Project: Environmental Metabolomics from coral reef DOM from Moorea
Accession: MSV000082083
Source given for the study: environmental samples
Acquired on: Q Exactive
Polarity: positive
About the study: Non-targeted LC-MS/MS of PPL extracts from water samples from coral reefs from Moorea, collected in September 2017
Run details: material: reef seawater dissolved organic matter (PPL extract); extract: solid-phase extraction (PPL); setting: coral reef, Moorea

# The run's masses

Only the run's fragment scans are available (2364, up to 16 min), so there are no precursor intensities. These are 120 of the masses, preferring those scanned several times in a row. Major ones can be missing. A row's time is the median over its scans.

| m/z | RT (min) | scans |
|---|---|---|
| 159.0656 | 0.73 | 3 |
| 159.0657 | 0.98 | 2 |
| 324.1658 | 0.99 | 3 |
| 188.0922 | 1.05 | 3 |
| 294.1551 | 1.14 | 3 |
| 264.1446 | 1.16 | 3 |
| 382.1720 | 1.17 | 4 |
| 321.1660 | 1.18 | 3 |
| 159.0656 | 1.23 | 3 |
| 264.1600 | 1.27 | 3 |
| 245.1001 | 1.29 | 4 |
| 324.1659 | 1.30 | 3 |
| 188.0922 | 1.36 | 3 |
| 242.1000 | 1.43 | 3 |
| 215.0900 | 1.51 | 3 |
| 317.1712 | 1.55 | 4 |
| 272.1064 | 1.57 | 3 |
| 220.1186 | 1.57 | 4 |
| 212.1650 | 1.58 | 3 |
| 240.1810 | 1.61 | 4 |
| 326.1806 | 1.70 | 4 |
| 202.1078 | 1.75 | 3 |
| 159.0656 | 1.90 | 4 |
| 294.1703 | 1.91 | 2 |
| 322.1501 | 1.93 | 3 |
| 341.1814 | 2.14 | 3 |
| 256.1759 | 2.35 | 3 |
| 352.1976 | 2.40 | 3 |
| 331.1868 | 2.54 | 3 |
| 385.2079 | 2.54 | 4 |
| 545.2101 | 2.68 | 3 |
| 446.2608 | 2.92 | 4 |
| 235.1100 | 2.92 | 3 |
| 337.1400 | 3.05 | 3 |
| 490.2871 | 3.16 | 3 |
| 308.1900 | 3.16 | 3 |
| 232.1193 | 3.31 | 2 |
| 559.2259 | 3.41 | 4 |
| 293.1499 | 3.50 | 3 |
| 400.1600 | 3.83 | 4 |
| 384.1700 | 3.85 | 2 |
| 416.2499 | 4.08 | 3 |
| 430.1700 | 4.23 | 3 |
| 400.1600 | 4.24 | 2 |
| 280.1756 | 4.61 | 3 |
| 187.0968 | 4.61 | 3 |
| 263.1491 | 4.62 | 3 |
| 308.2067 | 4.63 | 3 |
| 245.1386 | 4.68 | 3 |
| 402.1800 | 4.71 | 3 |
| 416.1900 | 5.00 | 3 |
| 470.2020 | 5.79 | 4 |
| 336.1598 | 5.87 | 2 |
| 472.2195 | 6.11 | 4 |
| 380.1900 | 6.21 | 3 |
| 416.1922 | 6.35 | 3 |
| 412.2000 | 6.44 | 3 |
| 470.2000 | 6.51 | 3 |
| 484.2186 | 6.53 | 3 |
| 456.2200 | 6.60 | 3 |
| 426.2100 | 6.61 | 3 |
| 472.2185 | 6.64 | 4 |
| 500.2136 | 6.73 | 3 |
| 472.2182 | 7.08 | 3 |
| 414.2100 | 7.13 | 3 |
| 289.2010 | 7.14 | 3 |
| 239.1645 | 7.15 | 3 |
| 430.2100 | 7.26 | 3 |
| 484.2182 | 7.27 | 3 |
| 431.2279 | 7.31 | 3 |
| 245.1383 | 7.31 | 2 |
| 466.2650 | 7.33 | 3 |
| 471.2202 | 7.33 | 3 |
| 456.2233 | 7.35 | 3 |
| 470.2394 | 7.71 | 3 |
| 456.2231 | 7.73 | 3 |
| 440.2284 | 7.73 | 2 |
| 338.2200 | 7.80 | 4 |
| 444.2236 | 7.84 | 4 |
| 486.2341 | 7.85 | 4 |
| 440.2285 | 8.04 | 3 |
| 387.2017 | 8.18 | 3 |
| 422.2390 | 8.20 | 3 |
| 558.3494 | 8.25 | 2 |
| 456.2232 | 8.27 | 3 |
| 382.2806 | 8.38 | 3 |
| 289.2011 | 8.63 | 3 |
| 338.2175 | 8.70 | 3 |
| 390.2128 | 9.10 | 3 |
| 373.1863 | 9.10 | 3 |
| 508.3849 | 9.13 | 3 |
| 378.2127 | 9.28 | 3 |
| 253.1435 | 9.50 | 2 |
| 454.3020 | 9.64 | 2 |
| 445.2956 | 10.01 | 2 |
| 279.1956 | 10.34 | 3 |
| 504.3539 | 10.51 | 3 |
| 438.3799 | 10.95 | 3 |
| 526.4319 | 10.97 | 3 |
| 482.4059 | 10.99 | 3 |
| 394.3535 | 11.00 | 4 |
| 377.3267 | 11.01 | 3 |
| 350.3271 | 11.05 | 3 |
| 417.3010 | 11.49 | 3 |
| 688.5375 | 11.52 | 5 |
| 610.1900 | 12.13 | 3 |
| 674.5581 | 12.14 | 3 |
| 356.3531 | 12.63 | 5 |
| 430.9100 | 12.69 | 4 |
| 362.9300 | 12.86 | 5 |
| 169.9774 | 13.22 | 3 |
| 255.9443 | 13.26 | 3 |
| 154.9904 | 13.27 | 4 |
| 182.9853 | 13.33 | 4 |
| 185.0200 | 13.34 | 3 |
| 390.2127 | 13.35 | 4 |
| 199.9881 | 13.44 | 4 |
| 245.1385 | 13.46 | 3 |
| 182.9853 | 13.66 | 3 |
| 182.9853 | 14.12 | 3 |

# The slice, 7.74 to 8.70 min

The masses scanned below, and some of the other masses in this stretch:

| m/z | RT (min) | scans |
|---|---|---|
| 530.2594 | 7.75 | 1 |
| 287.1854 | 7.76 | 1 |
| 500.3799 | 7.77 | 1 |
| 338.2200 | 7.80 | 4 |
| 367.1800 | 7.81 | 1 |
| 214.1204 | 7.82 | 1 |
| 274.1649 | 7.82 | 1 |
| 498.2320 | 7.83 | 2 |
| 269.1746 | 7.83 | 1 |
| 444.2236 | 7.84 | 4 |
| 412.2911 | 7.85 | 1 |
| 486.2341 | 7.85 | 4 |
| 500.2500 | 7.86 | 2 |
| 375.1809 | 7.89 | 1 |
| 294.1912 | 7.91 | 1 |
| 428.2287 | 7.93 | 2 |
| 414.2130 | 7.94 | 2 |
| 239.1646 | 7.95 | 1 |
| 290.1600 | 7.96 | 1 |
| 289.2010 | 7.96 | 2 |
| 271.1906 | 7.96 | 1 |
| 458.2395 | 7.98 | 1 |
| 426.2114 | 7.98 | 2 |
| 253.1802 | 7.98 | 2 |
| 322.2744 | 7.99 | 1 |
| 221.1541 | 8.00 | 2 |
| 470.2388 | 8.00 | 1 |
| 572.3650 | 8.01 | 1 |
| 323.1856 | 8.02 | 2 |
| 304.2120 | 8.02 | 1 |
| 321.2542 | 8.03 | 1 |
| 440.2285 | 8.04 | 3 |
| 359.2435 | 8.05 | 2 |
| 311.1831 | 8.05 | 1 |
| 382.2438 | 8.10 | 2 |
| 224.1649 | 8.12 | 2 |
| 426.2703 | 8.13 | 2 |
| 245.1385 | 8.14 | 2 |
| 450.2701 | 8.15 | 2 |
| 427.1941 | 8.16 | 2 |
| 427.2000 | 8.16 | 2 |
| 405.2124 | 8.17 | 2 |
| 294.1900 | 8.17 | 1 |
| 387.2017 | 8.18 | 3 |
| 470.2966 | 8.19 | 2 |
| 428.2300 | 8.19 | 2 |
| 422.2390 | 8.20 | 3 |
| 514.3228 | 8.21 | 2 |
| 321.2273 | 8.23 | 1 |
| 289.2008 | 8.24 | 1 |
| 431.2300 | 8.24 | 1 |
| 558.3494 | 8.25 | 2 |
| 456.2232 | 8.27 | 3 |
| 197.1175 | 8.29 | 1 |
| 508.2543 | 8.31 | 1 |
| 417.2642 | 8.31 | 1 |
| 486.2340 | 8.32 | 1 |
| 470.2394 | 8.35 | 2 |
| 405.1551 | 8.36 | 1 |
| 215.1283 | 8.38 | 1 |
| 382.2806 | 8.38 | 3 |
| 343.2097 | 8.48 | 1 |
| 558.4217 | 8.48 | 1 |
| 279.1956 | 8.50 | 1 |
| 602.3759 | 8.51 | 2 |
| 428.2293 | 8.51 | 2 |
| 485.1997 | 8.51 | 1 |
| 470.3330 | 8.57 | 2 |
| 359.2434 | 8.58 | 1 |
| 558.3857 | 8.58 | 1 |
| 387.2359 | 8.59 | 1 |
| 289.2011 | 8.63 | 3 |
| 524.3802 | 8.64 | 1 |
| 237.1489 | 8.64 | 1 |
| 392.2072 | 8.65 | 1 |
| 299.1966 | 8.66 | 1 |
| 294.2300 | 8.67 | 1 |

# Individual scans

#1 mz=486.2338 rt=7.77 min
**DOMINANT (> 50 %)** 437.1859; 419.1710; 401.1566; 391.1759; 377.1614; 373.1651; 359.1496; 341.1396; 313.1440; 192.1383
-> Ion formula C23H36NO10+; adduct and structure open. Confidence 0.99.
Annotated peaks:
  192.1383 C12H18NO+
  341.1396 C20H21O5+
  359.1496 C20H23O6+
  373.1651 C21H25O6+
  377.1614 C20H25O7+
  391.1759 C21H27O7+
  419.1710 C22H27O8+

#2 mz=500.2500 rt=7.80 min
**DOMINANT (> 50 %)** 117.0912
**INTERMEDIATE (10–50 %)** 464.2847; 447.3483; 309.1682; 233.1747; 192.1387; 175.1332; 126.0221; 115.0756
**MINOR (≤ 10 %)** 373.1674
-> Ion formula probably C24H38NO10+. This scan alone may not settle the call. Confidence 0.83.
Annotated peaks:
  115.0756 C6H11O2+
  117.0912 C6H13O2+
  175.1332 C9H19O3+
  192.1387 C12H18NO+
  233.1747 C12H25O4+

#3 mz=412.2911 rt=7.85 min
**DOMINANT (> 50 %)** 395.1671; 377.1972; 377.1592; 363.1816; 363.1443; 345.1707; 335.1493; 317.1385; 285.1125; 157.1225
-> Ion formula C19H42NO8+; adduct and structure open. This scan alone may not settle the call. Much of the strong signal is not assigned to this ion.

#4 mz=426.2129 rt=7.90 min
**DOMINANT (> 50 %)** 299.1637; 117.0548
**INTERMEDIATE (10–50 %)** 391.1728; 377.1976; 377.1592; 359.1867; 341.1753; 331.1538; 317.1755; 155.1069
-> Likely formula C21H28O8 ([M+NH4]+, ion C21H32NO8+). This scan alone may not settle the call. Confidence 0.91.
Annotated peaks:
  117.0548 C5H9O3+
  155.1069 C9H15O2+
  299.1637 C19H23O3+
  317.1755 C19H25O4+ (loss of C2H7NO4)
  331.1538 C19H23O5+
  377.1592 C20H25O7+

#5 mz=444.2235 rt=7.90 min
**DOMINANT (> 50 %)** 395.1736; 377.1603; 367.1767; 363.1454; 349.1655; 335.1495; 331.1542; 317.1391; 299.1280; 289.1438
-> Likely formula C21H30O9 ([M+NH4]+, ion C21H34NO9+). Confidence 0.97.
Annotated peaks:
  299.1280 C18H19O4+
  317.1391 C18H21O5+
  331.1542 C19H23O5+
  335.1495 C18H23O6+
  349.1655 C19H25O6+
  363.1454 C19H23O7+
  367.1767 C19H27O7+ (loss of C2H7NO2)
  377.1603 C20H25O7+

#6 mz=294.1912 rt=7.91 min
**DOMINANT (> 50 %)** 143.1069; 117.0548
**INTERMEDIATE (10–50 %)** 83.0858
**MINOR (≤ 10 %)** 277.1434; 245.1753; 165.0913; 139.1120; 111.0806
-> Likely formula C13H24O6 ([M+NH4]+, ion C13H28NO6+). Confidence 0.82.
Annotated peaks:
  83.0858 C6H11+
  111.0806 C7H11O+
  117.0548 C5H9O3+ (loss of C8H19NO3)
  139.1120 C9H15O+
  143.1069 C8H15O2+ (loss of C5H13NO4)
  165.0913 C10H13O2+

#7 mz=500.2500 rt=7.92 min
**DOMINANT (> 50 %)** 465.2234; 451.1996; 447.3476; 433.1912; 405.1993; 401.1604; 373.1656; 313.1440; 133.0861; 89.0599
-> Ion formula C24H38NO10+; adduct and structure open. Confidence 1.00.
Annotated peaks:
  89.0599 C4H9O2+
  133.0861 C6H13O3+
  373.1656 C21H25O6+
  401.1604 C22H25O7+
  405.1993 C18H31NO9+•

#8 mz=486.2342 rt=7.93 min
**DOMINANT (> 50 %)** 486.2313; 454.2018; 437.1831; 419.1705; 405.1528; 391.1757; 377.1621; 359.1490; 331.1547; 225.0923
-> Ion formula C23H36NO10+; adduct and structure open.

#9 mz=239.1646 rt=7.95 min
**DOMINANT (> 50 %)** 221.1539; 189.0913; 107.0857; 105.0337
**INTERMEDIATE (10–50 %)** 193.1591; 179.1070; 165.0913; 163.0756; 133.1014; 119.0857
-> Ion formula C14H23O3+; adduct and structure open. Confidence 1.00.
Annotated peaks:
  105.0337 C7H5O+
  107.0857 C8H11+ (loss of C6H12O3)
  119.0857 C9H11+ (loss of C5H12O3)
  133.1014 C10H13+ (loss of C4H10O3)
  165.0913 C10H13O2+ (loss of C4H10O)
  179.1070 C11H15O2+ (loss of C3H8O)
  193.1591 C13H21O+ (loss of CH2O2)
  221.1539 C14H21O2+ (loss of H2O)

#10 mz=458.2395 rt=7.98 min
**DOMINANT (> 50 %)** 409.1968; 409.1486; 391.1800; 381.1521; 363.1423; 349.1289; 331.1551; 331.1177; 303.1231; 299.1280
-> Likely calcium adduct ion: CaC17H39N4O6Na+. Confidence 0.77.

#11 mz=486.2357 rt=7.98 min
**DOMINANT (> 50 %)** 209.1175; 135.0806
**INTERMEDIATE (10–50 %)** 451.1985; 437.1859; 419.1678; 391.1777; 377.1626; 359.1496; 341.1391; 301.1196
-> Ion formula probably C24H32N5O6+. Confidence 0.53.
Annotated peaks:
  135.0806 C9H11O+
  209.1175 C12H17O3+
  301.1196 C16H17N2O4+ (loss of C8H15N3O2)
  341.1391 C20H21O5+ (loss of C4H11N5O)
  359.1496 C20H23O6+ (loss of C4H9N5)
  391.1777 C22H23N4O3+
  451.1985 C24H27N4O5+ (loss of H2O + NH3)

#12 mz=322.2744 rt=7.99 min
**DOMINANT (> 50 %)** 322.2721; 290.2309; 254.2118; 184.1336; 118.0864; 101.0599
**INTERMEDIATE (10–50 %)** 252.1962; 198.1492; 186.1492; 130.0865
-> Neutral losses: C5H8 to 254.2118. Formula candidates: C20H36NO2+ 0.80. Assuming C20H36NO2+: assigned ions: 254.2118 C15H28NO2+, 252.1962 C15H26NO2+, 198.1492 C11H20NO2+, 186.1492 C10H20NO2+, 184.1336 C10H18NO2+, 130.0865 C6H12NO2+, 118.0864 C5H12NO2+, 101.0599 C5H9O2+.

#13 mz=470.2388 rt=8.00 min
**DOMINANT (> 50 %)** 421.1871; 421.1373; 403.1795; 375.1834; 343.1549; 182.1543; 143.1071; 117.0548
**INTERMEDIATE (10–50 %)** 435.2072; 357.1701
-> Ion formula probably C23H36NO9+.

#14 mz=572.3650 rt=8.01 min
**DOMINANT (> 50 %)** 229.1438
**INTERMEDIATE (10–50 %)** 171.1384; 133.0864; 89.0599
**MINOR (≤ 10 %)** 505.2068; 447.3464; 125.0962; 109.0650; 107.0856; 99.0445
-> Likely formula C26H50O12 ([M+NH4]+, ion C26H54NO12+). This scan alone may not settle the call. Confidence 0.89.
Annotated peaks:
  89.0599 C4H9O2+
  99.0445 C5H7O2+
  107.0856 C8H11+
  109.0650 C7H9O+
  125.0962 C8H13O+
  133.0864 C6H13O3+
  171.1384 C10H19O2+
  229.1438 C12H21O4+
Ranked candidates for C26H50O12 [M+NH4]+:
  O=C(CCCCCCCCC(=O)OCCOCCOCCOCCO)OCCOCCOCCOCCO 8%
  O=C(O)CCCCCCCCC(=O)OCCOCCOCCOCCOCCOCCOCCOCCO (in silico) 6%
  COC(=O)CCCCCCCC(=O)OCCOCCOCCOCCOCCOCCOCCOCCO (in silico) 5%
  none of these 81%

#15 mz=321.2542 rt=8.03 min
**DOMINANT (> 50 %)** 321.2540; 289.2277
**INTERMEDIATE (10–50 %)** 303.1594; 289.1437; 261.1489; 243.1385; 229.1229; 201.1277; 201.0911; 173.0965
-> Ion formula probably C19H33N2O2+. Confidence 0.80.
Annotated peaks:
  173.0965 C12H13O+
  289.2277 C18H29N2O+ (loss of CH4O)
  321.2540 C19H33N2O2+ (precursor)

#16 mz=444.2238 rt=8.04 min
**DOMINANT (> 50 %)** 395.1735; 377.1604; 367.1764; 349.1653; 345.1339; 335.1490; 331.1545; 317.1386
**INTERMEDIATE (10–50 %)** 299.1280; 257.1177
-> Likely formula C21H30O9 ([M+NH4]+, ion C21H34NO9+). Confidence 0.96.
Annotated peaks:
  299.1280 C18H19O4+
  317.1386 C18H21O5+
  331.1545 C19H23O5+
  335.1490 C18H23O6+
  345.1339 C19H21O6+
  349.1653 C19H25O6+
  367.1764 C19H27O7+ (loss of C2H7NO2)
  377.1604 C20H25O7+

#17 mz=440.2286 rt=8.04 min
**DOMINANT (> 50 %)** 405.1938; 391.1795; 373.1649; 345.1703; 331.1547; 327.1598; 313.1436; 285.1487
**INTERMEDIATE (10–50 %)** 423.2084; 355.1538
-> Likely formula C22H30O8 ([M+NH4]+, ion C22H34NO8+). Confidence 0.96.
Annotated peaks:
  313.1436 C19H21O4+
  327.1598 C20H23O4+
  331.1547 C19H23O5+
  345.1703 C20H25O5+
  355.1538 C21H23O5+
  373.1649 C21H25O6+

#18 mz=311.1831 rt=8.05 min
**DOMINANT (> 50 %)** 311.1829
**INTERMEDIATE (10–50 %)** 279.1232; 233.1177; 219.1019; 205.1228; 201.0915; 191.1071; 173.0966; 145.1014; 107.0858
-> Ion formula C15H28NaO5+; adduct and structure open. Another ion of the same compound would help confirm this. Confidence 0.93.
Annotated peaks:
  107.0858 C8H11+
  145.1014 C11H13+
  173.0966 C12H13O+
  191.1071 C12H15O2+
  205.1228 C13H17O2+
  311.1829 C15H28NaO5+ (precursor)

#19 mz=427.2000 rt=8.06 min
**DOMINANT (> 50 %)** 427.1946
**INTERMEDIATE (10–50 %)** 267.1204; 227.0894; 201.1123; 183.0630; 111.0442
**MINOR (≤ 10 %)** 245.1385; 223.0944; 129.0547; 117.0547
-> Small ions: 129.0547 C6H9O3+, 117.0547 C5H9O3+, 111.0442 C6H7O2+.

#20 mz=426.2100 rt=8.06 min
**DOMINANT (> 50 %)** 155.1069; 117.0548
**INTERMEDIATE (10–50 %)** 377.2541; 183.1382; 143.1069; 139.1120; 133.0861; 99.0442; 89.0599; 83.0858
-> Ion formula probably C19H33NNaO8+. Another ion of the same compound would help confirm this. Confidence 0.58.
Annotated peaks:
  83.0858 C6H11+
  89.0599 C4H9O2+
  99.0442 C5H7O2+
  117.0548 C5H9O3+
  133.0861 C6H13O3+
  139.1120 C9H15O+
  143.1069 C8H15O2+
  155.1069 C9H15O2+
  183.1382 C11H19O2+

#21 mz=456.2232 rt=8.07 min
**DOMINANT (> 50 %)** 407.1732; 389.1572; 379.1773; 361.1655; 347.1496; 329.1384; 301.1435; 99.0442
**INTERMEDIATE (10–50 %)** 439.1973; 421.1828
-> Likely formula C22H30O9 ([M+NH4]+, ion C22H34NO9+). Confidence 0.94.
Annotated peaks:
  99.0442 C5H7O2+
  329.1384 C19H21O5+
  347.1496 C19H23O6+
  361.1655 C20H25O6+
  439.1973 C22H31O9+ (loss of NH3)

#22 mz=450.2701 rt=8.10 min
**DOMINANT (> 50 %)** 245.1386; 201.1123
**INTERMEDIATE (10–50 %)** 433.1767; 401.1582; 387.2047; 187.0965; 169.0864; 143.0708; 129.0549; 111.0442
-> Ion formula probably C21H40NO9+. Confidence 0.68.
Annotated peaks:
  111.0442 C6H7O2+
  129.0549 C6H9O3+
  143.0708 C7H11O3+
  169.0864 C9H13O3+
  187.0965 C9H15O4+
  201.1123 C10H17O4+
  245.1386 C12H21O5+

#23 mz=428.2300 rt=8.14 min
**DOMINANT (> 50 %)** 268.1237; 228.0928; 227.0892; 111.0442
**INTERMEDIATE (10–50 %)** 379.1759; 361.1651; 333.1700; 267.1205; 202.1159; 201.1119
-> Likely formula C21H30O8 ([M+NH4]+, ion C21H34NO8+). This scan alone may not settle the call. Confidence 0.84.
Annotated peaks:
  111.0442 C6H7O2+
  201.1119 C10H17O4+
  228.0928 C18H12+•
  333.1700 C19H25O5+
  361.1651 C20H25O6+
  379.1759 C20H27O7+

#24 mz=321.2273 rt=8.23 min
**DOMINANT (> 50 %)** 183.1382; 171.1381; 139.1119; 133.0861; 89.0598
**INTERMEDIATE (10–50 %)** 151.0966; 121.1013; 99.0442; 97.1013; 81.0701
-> Likely formula C16H32O6 ([M+H]+, ion C16H33O6+). Confidence 0.98.
Annotated peaks:
  81.0701 C6H9+
  89.0598 C4H9O2+
  97.1013 C7H13+
  99.0442 C5H7O2+
  121.1013 C9H13+
  133.0861 C6H13O3+ (loss of C10H20O3)
  139.1119 C9H15O+
  151.0966 C6H15O4+ (loss of C10H18O2)
  171.1381 C10H19O2+ (loss of C6H14O4)

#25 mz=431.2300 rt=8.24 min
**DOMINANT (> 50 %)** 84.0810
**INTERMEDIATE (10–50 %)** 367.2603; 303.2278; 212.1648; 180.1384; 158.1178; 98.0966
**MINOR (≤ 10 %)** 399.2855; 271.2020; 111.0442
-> Small ions: 158.1178 C8H16NO2+, 111.0442 C6H7O2+, 98.0966 C6H12N+, 84.0810 C5H10N+. Commonly read as 84.0810 (lysine or pipecolate immonium), though other structures fit.

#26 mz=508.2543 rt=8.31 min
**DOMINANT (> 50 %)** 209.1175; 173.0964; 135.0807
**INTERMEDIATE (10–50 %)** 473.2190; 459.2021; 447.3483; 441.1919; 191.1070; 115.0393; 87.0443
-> Likely formula C26H34O9 ([M+NH4]+, ion C26H38NO9+). Confidence 0.97. Likely class: Benzene and substituted derivatives.
Annotated peaks:
  87.0443 C4H7O2+
  115.0393 C5H7O3+
  135.0807 C9H11O+
  173.0964 C12H13O+
  191.1070 C12H15O2+
  209.1175 C12H17O3+
  441.1919 C25H29O7+
  459.2021 C25H31O8+
  473.2190 C26H33O8+ (loss of H2O + NH3)

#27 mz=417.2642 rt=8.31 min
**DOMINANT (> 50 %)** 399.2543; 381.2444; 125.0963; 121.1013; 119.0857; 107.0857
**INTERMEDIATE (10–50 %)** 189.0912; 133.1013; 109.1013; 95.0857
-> Ion formula C25H37O5+; adduct and structure open. Confidence 1.00.
Annotated peaks:
  95.0857 C7H11+
  107.0857 C8H11+
  109.1013 C8H13+
  119.0857 C9H11+
  121.1013 C9H13+
  125.0963 C8H13O+
  133.1013 C10H13+
  189.0912 C12H13O2+
  381.2444 C25H33O3+ (loss of 2 H2O)
  399.2543 C25H35O4+ (loss of H2O)

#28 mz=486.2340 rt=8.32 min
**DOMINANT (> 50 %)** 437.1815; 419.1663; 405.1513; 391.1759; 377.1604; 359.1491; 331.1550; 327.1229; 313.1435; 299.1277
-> Likely formula C23H32O10 ([M+NH4]+, ion C23H36NO10+). Confidence 0.94.
Annotated peaks:
  359.1491 C20H23O6+
  377.1604 C20H25O7+
  391.1759 C21H27O7+
  437.1815 C22H29O9+

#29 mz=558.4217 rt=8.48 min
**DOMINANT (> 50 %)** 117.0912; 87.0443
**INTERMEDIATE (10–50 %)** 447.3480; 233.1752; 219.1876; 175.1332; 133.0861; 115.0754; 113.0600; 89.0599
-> Likely formula C27H56O10 ([M+NH4]+, ion C27H60NO10+). Confidence 0.90. Likely class: Organooxygen compounds.
Annotated peaks:
  87.0443 C4H7O2+
  89.0599 C4H9O2+
  113.0600 C6H9O2+
  115.0754 C6H11O2+
  117.0912 C6H13O2+
  133.0861 C6H13O3+
  175.1332 C9H19O3+
  233.1752 C12H25O4+

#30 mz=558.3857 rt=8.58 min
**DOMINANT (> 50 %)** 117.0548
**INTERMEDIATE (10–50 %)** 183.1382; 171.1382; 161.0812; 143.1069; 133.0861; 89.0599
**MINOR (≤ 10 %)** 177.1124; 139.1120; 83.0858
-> Likely formula C26H52O11 ([M+NH4]+, ion C26H56NO11+). Confidence 0.99.
Annotated peaks:
  83.0858 C6H11+
  89.0599 C4H9O2+
  117.0548 C5H9O3+
  133.0861 C6H13O3+
  139.1120 C9H15O+
  143.1069 C8H15O2+
  161.0812 C7H13O4+
  171.1382 C10H19O2+
  177.1124 C8H17O4+
  183.1382 C11H19O2+

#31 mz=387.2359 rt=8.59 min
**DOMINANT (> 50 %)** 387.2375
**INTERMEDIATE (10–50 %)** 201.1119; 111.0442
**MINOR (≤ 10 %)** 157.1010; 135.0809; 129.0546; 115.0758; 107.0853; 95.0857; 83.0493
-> Likely formula C18H36O7 ([M+Na]+, ion C18H36NaO7+). Confidence 0.91. Likely class: Fatty Acyls. Another ion of the same compound would help confirm this.
Annotated peaks:
  83.0493 C5H7O+
  95.0857 C7H11+
  107.0853 C8H11+
  111.0442 C6H7O2+
  115.0758 C6H11O2+
  129.0546 C6H9O3+
  135.0809 C9H11O+
  157.1010 C12H13+
  201.1119 C10H17O4+
  387.2375 C18H36NaO7+ (precursor)

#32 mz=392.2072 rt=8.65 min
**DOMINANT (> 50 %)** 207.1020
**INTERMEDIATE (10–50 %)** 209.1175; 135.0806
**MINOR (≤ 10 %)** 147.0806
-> Likely formula C21H26O6 ([M+NH4]+, ion C21H30NO6+). Confidence 0.99. Likely class: Benzene and substituted derivatives.
Annotated peaks:
  135.0806 C9H11O+
  207.1020 C12H15O3+ (loss of C9H15NO3)
  209.1175 C12H17O3+ (loss of C9H13NO3)

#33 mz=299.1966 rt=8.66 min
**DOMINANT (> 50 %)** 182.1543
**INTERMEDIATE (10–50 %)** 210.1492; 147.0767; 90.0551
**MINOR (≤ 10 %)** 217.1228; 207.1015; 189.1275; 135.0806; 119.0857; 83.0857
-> Ion formula probably C15H27N2O4+. Another ion of the same compound would help confirm this. Confidence 0.52.
Annotated peaks:
  83.0857 C6H11+
  90.0551 C3H8NO2+
  119.0857 C9H11+ (loss of C6H16N2O4)
  135.0806 C9H11O+ (loss of C6H16N2O3)
  147.0767 C5H11N2O3+ (loss of C10H16O)
  182.1543 C11H20NO+ (loss of C4H7NO3)
  189.1275 C13H17O+
  207.1015 C12H15O3+
  210.1492 C12H20NO2+ (loss of C3H7NO2)
  217.1228 C14H17O2+

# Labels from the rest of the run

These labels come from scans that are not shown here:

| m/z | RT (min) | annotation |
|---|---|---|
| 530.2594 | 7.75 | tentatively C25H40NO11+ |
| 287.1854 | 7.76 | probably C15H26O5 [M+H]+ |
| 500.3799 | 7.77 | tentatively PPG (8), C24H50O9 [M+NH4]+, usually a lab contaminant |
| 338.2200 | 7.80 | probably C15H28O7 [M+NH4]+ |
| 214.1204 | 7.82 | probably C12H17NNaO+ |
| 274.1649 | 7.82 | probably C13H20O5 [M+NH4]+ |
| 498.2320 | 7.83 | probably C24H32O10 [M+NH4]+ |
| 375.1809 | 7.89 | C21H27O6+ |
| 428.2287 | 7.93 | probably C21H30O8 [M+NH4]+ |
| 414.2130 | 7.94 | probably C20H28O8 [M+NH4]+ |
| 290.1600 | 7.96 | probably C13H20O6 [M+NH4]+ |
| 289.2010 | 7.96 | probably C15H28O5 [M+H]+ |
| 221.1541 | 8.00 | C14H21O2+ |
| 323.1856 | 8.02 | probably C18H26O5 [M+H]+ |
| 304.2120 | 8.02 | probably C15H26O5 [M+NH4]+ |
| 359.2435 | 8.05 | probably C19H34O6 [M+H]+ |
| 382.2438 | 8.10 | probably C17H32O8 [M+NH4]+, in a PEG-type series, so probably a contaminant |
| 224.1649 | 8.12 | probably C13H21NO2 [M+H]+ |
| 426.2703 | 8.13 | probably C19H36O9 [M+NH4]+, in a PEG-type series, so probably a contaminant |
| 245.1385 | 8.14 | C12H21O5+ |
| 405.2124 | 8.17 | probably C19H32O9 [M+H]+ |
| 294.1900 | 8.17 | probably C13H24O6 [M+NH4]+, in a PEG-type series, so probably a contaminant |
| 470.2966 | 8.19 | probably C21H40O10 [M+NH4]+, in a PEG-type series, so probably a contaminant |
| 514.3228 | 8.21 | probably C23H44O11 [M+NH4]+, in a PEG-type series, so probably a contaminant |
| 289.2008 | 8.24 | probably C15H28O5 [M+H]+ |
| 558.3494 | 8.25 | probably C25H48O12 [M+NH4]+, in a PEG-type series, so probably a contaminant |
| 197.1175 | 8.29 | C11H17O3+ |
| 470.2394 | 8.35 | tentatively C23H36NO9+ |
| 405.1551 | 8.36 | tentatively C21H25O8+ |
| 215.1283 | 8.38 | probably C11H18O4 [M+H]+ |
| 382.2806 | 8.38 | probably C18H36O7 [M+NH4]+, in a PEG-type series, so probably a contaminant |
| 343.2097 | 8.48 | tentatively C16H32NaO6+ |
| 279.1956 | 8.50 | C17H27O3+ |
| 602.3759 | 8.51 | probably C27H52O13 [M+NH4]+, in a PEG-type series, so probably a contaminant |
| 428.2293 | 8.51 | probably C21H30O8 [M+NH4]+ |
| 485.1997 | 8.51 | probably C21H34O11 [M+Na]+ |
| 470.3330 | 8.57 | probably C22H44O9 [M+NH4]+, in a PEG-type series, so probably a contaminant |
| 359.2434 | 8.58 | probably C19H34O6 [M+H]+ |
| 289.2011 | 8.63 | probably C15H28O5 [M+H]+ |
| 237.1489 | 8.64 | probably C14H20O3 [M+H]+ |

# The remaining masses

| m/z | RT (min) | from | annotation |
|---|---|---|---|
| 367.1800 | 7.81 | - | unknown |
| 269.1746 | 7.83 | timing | probably [M+H-H2O]+ of the molecule that gives 287.1854 (C15H26O5) |
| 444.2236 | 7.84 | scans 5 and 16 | probably C21H30O9 [M+NH4]+ |
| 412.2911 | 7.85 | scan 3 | probably C19H42NO8+ (the spectrum may be mixed) |
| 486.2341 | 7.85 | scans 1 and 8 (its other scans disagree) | C23H36NO10+ |
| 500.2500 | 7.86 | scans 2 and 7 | tentatively C24H38NO10+ |
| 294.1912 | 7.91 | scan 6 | probably C13H24O6 [M+NH4]+, in a PEG-type series, so probably a contaminant |
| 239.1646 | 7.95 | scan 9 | C14H23O3+ |
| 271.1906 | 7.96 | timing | probably [M+H-H2O]+ of the molecule that gives 289.2010 (C15H28O5) |
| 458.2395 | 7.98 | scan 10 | probably a calcium adduct ion |
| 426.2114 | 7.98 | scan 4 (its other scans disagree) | probably C21H28O8 [M+NH4]+ |
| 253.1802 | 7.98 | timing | probably [M+H-2H2O]+ of the molecule that gives 289.2010 (C15H28O5) |
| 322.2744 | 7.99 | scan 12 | unknown |
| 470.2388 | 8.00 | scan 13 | tentatively C23H36NO9+ |
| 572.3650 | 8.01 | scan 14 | probably C26H50O12 [M+NH4]+ |
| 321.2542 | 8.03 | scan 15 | tentatively C19H33N2O2+ |
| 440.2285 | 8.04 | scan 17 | probably C22H30O8 [M+NH4]+ |
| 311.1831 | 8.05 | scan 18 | probably C15H28NaO5+ |
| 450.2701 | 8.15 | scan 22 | tentatively C21H40NO9+ |
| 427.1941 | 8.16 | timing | probably [M+Na]+ of the molecule that gives 405.2124 (C19H32O9) |
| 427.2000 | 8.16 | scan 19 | unknown |
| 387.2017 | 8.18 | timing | probably [M+H-H2O]+ of the molecule that gives 405.2124 (C19H32O9) |
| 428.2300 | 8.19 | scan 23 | probably C21H30O8 [M+NH4]+ |
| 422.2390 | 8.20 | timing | probably [M+NH4]+ of the molecule that gives 405.2124 (C19H32O9) |
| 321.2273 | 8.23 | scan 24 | probably C16H32O6 [M+H]+ |
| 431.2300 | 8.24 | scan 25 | unknown |
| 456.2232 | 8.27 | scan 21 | probably C22H30O9 [M+NH4]+ |
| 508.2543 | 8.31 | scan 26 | probably C26H34O9 [M+NH4]+ |
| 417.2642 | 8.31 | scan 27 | C25H37O5+ |
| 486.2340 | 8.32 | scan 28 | probably C23H32O10 [M+NH4]+ |
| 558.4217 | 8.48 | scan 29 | probably C27H56O10 [M+NH4]+ |
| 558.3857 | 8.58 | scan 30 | probably C26H52O11 [M+NH4]+, in a PEG-type series, so probably a contaminant |
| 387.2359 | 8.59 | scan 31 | probably C18H36O7 [M+Na]+ |
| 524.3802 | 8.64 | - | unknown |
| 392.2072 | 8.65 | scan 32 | probably C21H26O6 [M+NH4]+ |
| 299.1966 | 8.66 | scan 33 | tentatively C15H27N2O4+ |
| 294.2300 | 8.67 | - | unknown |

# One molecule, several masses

- At 7.76 min, 2 masses probably come from one molecule, C15H26O5: 287.1854 [M+H]+ and 269.1746 [M+H-H2O]+.
- At 7.96 min, 3 masses probably come from one molecule, C15H28O5: 289.2010 [M+H]+, 271.1906 [M+H-H2O]+ and 253.1802 [M+H-2H2O]+.
- At 8.17 min, 4 masses probably come from one molecule, C19H32O9: 405.2124 [M+H]+, 427.1941 [M+Na]+, 422.2390 [M+NH4]+ and 387.2017 [M+H-H2O]+.